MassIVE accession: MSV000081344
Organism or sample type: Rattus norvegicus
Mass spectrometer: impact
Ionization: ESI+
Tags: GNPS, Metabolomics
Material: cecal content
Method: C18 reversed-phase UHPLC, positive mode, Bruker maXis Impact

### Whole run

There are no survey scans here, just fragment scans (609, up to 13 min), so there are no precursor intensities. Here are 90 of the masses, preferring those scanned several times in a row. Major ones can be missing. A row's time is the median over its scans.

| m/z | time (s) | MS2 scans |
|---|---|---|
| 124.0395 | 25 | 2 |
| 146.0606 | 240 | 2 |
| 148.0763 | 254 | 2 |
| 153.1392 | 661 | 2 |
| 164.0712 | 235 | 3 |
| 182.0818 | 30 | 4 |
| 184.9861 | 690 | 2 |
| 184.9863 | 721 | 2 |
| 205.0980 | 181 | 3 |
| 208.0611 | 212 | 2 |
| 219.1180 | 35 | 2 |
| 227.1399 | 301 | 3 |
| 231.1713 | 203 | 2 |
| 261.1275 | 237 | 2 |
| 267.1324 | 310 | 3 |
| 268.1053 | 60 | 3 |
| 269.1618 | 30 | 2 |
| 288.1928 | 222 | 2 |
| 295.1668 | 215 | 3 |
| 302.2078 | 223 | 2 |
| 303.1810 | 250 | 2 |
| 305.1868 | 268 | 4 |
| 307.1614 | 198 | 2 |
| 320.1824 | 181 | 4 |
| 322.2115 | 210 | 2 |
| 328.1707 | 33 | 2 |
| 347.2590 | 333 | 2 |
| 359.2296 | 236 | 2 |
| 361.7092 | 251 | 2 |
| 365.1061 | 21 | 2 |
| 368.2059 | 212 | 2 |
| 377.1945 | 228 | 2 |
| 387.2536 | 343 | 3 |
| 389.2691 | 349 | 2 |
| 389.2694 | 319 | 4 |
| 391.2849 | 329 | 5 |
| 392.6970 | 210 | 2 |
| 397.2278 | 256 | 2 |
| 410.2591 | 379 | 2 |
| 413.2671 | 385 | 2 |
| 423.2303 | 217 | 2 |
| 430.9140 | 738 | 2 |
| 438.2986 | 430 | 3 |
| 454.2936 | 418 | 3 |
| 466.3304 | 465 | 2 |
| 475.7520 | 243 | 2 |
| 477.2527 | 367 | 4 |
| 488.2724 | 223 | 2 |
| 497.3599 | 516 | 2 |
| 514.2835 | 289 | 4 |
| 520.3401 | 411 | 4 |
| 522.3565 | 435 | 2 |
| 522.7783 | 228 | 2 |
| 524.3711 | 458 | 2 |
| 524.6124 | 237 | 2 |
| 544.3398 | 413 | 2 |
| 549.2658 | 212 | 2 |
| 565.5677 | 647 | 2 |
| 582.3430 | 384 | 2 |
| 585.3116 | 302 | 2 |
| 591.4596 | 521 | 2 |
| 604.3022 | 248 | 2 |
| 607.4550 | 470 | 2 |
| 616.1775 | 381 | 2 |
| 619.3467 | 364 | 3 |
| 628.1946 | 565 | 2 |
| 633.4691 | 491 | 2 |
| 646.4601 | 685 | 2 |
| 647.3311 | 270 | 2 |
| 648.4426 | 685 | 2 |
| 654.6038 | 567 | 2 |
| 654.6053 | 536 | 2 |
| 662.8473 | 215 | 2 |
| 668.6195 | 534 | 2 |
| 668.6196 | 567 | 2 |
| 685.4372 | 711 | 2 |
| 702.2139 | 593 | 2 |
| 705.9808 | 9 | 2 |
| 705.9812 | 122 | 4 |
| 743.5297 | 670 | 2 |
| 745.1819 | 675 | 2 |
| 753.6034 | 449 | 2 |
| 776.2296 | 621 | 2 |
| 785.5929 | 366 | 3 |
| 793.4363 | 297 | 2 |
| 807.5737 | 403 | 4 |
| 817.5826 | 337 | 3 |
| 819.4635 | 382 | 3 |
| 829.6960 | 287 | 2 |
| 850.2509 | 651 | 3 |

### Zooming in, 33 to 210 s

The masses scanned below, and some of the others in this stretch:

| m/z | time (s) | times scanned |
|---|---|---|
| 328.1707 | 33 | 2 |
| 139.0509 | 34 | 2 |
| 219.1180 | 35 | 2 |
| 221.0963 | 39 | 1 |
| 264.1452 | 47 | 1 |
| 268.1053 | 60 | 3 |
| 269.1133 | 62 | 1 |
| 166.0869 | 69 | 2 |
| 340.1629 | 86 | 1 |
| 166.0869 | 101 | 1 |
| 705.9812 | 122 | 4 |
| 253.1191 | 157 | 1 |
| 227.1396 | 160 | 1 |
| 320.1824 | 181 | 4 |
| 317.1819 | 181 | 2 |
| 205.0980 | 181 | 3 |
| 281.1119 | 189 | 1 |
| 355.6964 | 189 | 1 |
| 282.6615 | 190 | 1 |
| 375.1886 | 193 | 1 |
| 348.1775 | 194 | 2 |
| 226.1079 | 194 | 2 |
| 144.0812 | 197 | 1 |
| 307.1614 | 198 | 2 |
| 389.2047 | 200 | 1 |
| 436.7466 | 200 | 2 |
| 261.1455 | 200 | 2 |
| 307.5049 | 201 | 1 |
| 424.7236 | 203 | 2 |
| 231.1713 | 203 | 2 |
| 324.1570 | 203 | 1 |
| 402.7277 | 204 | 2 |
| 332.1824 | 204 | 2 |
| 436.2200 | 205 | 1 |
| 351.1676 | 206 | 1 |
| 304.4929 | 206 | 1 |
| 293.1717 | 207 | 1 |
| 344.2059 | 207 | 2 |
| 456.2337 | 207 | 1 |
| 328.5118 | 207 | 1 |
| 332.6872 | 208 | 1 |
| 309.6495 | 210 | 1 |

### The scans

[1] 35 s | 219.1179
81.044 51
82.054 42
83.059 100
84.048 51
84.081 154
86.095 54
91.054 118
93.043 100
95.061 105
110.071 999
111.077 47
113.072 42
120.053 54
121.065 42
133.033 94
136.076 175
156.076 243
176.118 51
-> Low-mass fragments fit 91.054 C7H7+, 84.081 C5H10N+. Possible markers: 84.081 (lysine or pipecolate immonium). No formula scored well. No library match.

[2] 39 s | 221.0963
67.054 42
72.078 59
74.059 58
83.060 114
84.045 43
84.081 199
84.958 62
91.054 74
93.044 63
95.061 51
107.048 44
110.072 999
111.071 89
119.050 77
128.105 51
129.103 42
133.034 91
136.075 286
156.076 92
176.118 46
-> Low-mass fragments fit 84.081 C5H10N+, 83.060 C4H7N2+. Possible markers: 84.081 (lysine or pipecolate immonium). No formula scored well. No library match.

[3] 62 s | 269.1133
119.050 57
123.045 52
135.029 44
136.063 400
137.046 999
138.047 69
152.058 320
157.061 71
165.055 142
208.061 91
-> Ion formula probably C12H17N2O5+. A better scan would help confirm this.

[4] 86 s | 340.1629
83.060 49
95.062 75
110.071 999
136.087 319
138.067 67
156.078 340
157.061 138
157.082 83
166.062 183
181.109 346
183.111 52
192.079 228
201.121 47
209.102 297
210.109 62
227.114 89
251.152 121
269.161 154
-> Low-mass fragments fit 157.061 C6H9N2O3+, 136.087 C7H10N3+. Candidate ion formulas, none certain: C14H22N5O5+, score 0.15. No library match.

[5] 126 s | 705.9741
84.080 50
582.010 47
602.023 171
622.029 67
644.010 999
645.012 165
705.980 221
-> No formula scored well. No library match.

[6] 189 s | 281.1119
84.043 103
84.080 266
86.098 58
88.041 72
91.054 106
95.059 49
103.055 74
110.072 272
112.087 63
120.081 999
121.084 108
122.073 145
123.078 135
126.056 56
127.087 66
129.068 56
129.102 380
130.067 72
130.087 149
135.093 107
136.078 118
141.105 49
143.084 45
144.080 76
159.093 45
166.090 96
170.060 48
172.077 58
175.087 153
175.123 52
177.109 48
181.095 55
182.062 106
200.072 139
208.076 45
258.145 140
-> Likely Asp-Phe, NC(CC(=O)O)C(=O)NC(Cc1ccccc1)C(=O)O or a close isomer (C13H16N2O5, [M+H]+).
Annotated peaks:
  m/z 84.080 C5H10N+
  m/z 91.054 C7H7+
  m/z 103.055 C8H7+
  m/z 120.081 C8H10N+
  m/z 122.073 C8H10O+•
  m/z 126.056 C6H8NO2+
  m/z 127.087 C6H11N2O+
  m/z 129.102 C6H13N2O+
  m/z 130.087 C6H12NO2+
  m/z 135.093 C8H11N2+
  m/z 159.093 C10H11N2+
  m/z 170.060 C11H8NO+
  m/z 175.087 C10H11N2O+
  m/z 175.123 C11H15N2+

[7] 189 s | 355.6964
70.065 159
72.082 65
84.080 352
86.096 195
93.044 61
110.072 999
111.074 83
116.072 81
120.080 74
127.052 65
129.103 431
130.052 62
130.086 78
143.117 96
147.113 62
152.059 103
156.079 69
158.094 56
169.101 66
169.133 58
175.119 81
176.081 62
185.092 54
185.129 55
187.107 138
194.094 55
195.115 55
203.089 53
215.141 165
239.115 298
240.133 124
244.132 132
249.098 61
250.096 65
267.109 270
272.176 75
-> Low-mass fragments fit 147.113 C6H15N2O2+, 129.103 C6H13N2O+, 120.080 C8H10N+, 93.044 C5H5N2+, 86.096 C5H12N+, 84.080 C5H10N+, 72.082 C4H10N+, 70.065 C4H8N+. Possible markers: 86.096 (leucine or isoleucine immonium), 84.080 (lysine or pipecolate immonium), 70.065 (proline immonium). No formula scored well. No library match.

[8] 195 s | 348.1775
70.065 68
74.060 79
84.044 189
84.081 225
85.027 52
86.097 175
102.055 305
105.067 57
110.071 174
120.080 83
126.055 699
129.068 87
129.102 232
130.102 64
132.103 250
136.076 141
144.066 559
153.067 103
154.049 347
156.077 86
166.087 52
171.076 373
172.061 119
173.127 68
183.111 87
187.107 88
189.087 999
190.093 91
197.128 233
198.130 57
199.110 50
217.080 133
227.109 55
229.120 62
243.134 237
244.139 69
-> C14H26N3O7+; most likely C14H25N3O7 as [M+H]+. No structure assigned.
Candidates for C14H25N3O7 [M+H]+, with the chance of each:
  Ser-Glu-Leu, CC(C)CC(NC(=O)C(CCC(=O)O)NC(=O)C(N)CO)C(=O)O (0.12)
  Ser-Glu-Ile, CCC(C)C(NC(=O)C(CCC(=O)O)NC(=O)C(N)CO)C(=O)O (0.10)
  something else (0.78)
Annotated peaks:
  m/z 70.065 C4H8N+
  m/z 74.060 C3H8NO+
  m/z 84.044 C4H6NO+
  m/z 84.081 C5H10N+
  m/z 86.097 C5H12N+
  m/z 102.055 C4H8NO2+
  m/z 105.067 C3H9N2O2+
  m/z 110.071 C5H8N3+
  m/z 120.080 C8H10N+
  m/z 126.055 C6H8NO2+
  m/z 129.102 C6H13N2O+
  m/z 132.103 C6H14NO2+
  m/z 136.076 C8H10NO+
  m/z 144.066 C6H10NO3+
  m/z 154.049 C7H8NO3+
  m/z 156.077 C6H10N3O2+
  m/z 166.087 C9H12NO2+
  m/z 171.076 C7H11N2O3+
  m/z 172.061 C7H10NO4+
  m/z 189.087 C7H13N2O4+
  m/z 197.128 C10H17N2O2+
  m/z 243.134 C11H19N2O4+

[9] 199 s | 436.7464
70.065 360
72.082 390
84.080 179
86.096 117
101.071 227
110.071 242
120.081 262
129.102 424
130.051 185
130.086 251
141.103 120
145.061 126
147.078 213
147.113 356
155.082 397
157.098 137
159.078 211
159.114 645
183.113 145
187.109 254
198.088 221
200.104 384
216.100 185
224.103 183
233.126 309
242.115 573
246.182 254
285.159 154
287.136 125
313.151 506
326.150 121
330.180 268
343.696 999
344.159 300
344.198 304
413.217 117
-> Low-mass fragments fit 147.113 C6H15N2O2+, 145.061 C5H9N2O3+, 141.103 C7H13N2O+, 130.051 C5H8NO3+, 120.081 C8H10N+, 110.071 C5H8N3+, 101.071 C4H9N2O+, 86.096 C5H12N+, 84.080 C5H10N+, 72.082 C4H10N+, 70.065 C4H8N+. Possible markers: 120.081 (phenylalanine immonium), 110.071 (histidine immonium), 84.080 (lysine or pipecolate immonium). No formula scored well. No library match.

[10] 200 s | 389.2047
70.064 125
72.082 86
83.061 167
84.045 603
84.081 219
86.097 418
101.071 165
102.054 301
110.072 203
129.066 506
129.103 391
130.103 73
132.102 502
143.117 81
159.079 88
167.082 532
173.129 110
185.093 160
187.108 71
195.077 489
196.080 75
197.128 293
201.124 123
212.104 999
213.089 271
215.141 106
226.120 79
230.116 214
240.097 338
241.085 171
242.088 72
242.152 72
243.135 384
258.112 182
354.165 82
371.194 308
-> [M+H]+ of C16H28N4O7; a weak lead is Glu-Gln-Leu, CC(C)CC(NC(=O)C(CCC(N)=O)NC(=O)C(N)CCC(=O)O)C(=O)O or something close to it.
Candidates for C16H28N4O7 [M+H]+, with the chance of each:
  Glu-Gln-Leu, CC(C)CC(NC(=O)C(CCC(N)=O)NC(=O)C(N)CCC(=O)O)C(=O)O (0.19)
  Gln-Glu-Ile, CCC(C)C(NC(=O)C(CCC(=O)O)NC(=O)C(N)CCC(N)=O)C(=O)O (0.06)
  Gln-Glu-Leu, CC(C)CC(NC(=O)C(CCC(=O)O)NC(=O)C(N)CCC(N)=O)C(=O)O (0.05)
  Glu-Gln-Ile, CCC(C)C(NC(=O)C(CCC(N)=O)NC(=O)C(N)CCC(=O)O)C(=O)O (0.04)
  something else (0.66)
Annotated peaks:
  m/z 83.061 C4H7N2+
  m/z 84.045 C4H6NO+
  m/z 84.081 C5H10N+
  m/z 86.097 C5H12N+
  m/z 101.071 C4H9N2O+
  m/z 110.072 C5H8N3+
  m/z 129.066 C5H9N2O2+
  m/z 129.103 C6H13N2O+
  m/z 132.102 C6H14NO2+
  m/z 167.082 C8H11N2O2+
  m/z 173.129 C8H17N2O2+
  m/z 185.093 C8H13N2O3+
  m/z 187.108 C8H15N2O3+
  m/z 195.077 C9H11N2O3+
  m/z 197.128 C10H17N2O2+
  m/z 201.124 C9H17N2O3+
  m/z 212.104 C9H14N3O3+
  m/z 213.089 C12H11N3O+•
  m/z 215.141 C13H17N3+•
  m/z 226.120 C10H16N3O3+
  m/z 240.097 C10H14N3O4+
  m/z 241.085 C13H11N3O2+•
  m/z 243.135 C11H19N2O4+
  m/z 354.165 C16H24N3O6+
  m/z 371.194 C16H27N4O6+

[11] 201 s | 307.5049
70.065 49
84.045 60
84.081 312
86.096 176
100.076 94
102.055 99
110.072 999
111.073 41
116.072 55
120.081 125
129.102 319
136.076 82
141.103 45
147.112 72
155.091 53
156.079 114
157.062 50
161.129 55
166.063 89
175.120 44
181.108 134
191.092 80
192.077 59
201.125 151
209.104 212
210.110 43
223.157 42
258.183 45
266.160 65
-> Low-mass fragments fit 102.055 C4H8NO2+, 86.096 C5H12N+, 84.081 C5H10N+, 84.045 C4H6NO+. Possible markers: 86.096 (leucine or isoleucine immonium), 84.081 (lysine or pipecolate immonium). No formula scored well. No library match.

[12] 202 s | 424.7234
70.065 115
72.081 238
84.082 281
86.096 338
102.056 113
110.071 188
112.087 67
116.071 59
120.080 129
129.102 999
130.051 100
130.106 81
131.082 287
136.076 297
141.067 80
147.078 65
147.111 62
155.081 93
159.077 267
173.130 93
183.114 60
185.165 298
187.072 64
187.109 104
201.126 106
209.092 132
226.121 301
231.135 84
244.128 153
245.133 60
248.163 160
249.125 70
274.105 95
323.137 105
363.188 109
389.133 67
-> Low-mass fragments fit 136.076 C8H10NO+, 130.051 C5H8NO3+, 120.080 C8H10N+, 116.071 C5H10NO2+, 110.071 C5H8N3+, 102.056 C4H8NO2+, 86.096 C5H12N+, 84.082 C5H10N+, 72.081 C4H10N+, 70.065 C4H8N+. Possible markers: 136.076 (tyrosine immonium), 110.071 (histidine immonium), 86.096 (leucine or isoleucine immonium). No formula scored well. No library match.

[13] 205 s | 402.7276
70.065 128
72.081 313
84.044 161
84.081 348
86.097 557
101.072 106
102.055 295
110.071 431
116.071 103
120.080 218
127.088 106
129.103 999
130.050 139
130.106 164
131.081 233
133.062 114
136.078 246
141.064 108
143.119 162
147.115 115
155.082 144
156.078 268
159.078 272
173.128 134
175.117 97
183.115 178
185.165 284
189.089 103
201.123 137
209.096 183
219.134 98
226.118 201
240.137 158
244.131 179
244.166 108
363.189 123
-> Low-mass fragments fit 143.119 C7H15N2O+, 131.081 C5H11N2O2+, 130.050 C5H8NO3+, 129.103 C6H13N2O+, 120.080 C8H10N+, 116.071 C5H10NO2+, 110.071 C5H8N3+, 102.055 C4H8NO2+, 101.072 C4H9N2O+, 86.097 C5H12N+, 84.081 C5H10N+, 72.081 C4H10N+, 70.065 C4H8N+. Possible markers: 120.080 (phenylalanine immonium), 110.071 (histidine immonium), 86.097 (leucine or isoleucine immonium). No formula scored well. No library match.

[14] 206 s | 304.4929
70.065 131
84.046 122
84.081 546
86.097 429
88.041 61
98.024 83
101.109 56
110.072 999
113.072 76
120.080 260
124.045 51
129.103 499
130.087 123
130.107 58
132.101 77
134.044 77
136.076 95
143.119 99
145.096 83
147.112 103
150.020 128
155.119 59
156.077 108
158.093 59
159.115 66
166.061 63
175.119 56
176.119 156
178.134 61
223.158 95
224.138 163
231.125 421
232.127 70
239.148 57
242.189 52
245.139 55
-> Low-mass fragments fit 98.024 C4H4NO2+, 86.097 C5H12N+, 84.081 C5H10N+, 70.065 C4H8N+. Possible markers: 86.097 (leucine or isoleucine immonium), 84.081 (lysine or pipecolate immonium). No formula scored well. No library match.

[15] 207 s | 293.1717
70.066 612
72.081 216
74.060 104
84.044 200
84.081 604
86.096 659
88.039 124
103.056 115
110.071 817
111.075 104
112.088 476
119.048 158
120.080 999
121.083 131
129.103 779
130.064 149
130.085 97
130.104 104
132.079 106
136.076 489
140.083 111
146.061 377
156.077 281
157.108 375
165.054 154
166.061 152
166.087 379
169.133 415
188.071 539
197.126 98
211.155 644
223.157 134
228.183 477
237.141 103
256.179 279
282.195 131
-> Low-mass fragments fit 156.077 C6H10N3O2+, 110.071 C5H8N3+, 88.039 C3H6NO2+, 86.096 C5H12N+, 84.081 C5H10N+, 74.060 C3H8NO+, 72.081 C4H10N+, 70.066 C4H8N+. Possible markers: 110.071 (histidine immonium), 86.096 (leucine or isoleucine immonium), 84.081 (lysine or pipecolate immonium). No formula scored well. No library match.

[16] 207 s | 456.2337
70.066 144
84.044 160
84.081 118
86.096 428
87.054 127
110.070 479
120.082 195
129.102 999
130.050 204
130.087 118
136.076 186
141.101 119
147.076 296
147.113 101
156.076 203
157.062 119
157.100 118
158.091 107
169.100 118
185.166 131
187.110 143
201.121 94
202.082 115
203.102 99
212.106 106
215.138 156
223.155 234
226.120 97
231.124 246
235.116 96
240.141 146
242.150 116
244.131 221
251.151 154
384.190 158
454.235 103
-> Low-mass fragments fit 147.076 C5H11N2O3+, 136.076 C8H10NO+, 130.087 C6H12NO2+, 130.050 C5H8NO3+, 120.082 C8H10N+, 86.096 C5H12N+, 84.081 C5H10N+, 84.044 C4H6NO+, 70.066 C4H8N+. Possible markers: 136.076 (tyrosine immonium), 120.082 (phenylalanine immonium), 86.096 (leucine or isoleucine immonium). No formula scored well. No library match.

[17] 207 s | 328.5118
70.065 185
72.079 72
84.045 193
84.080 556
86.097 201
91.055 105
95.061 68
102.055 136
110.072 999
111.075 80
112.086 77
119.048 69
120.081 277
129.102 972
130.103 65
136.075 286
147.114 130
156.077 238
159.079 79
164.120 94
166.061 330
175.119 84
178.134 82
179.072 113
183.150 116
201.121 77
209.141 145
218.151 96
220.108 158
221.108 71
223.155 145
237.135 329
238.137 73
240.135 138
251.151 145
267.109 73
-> Low-mass fragments fit 120.081 C8H10N+, 112.086 C5H10N3+, 102.055 C4H8NO2+, 95.061 C5H7N2+, 91.055 C7H7+, 86.097 C5H12N+, 84.080 C5H10N+, 84.045 C4H6NO+, 70.065 C4H8N+. Possible markers: 120.081 (phenylalanine immonium), 86.097 (leucine or isoleucine immonium), 84.080 (lysine or pipecolate immonium). No formula scored well. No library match.

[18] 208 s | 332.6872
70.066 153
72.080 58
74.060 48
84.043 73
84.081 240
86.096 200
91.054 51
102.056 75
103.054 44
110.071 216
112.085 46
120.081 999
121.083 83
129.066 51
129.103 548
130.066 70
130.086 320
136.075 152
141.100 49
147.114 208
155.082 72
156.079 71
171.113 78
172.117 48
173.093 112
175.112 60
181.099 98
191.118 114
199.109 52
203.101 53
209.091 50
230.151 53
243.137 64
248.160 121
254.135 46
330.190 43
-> Low-mass fragments fit 120.081 C8H10N+, 110.071 C5H8N3+, 102.056 C4H8NO2+, 91.054 C7H7+, 86.096 C5H12N+, 84.081 C5H10N+, 70.066 C4H8N+. Possible markers: 120.081 (phenylalanine immonium), 110.071 (histidine immonium), 86.096 (leucine or isoleucine immonium). No formula scored well. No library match.

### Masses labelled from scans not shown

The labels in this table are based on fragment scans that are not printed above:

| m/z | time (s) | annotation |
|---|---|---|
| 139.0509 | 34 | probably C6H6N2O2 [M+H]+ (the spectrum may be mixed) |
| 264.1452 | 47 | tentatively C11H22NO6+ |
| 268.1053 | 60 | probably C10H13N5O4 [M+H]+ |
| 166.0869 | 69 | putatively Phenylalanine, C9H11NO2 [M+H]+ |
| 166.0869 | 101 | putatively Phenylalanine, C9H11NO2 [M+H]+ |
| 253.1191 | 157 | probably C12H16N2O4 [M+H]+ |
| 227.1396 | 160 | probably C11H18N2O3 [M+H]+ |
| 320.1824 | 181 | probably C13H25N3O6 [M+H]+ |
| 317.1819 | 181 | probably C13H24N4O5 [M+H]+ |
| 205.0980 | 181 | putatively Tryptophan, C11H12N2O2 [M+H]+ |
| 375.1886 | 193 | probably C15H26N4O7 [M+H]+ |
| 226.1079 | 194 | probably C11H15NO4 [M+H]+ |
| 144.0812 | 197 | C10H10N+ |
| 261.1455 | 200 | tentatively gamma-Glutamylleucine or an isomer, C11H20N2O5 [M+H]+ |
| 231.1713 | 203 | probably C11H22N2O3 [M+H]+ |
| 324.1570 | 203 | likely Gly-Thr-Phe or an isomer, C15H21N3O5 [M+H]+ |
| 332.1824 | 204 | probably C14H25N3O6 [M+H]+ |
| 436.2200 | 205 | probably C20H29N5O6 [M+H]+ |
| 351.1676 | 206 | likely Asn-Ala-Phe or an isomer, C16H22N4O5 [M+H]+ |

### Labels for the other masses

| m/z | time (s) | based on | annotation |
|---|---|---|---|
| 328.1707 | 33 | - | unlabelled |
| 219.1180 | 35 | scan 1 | unlabelled |
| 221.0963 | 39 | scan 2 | unlabelled |
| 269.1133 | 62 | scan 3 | tentatively C12H17N2O5+ |
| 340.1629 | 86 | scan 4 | unlabelled |
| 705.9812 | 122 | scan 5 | unlabelled |
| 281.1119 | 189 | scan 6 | likely Asp-Phe or an isomer, C13H16N2O5 [M+H]+ |
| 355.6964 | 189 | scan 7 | unlabelled |
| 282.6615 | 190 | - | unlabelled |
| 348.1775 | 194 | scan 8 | probably C14H25N3O7 [M+H]+ |
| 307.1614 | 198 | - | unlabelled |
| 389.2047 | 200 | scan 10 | tentatively Glu-Gln-Leu or an isomer, C16H28N4O7 [M+H]+ |
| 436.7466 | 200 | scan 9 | unlabelled |
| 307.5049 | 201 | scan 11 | unlabelled |
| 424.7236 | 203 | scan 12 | unlabelled |
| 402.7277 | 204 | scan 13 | unlabelled |
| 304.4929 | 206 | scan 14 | unlabelled |
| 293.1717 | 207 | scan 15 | unlabelled |
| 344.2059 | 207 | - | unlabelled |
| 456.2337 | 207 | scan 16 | unlabelled |
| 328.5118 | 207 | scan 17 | unlabelled |
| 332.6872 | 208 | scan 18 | unlabelled |
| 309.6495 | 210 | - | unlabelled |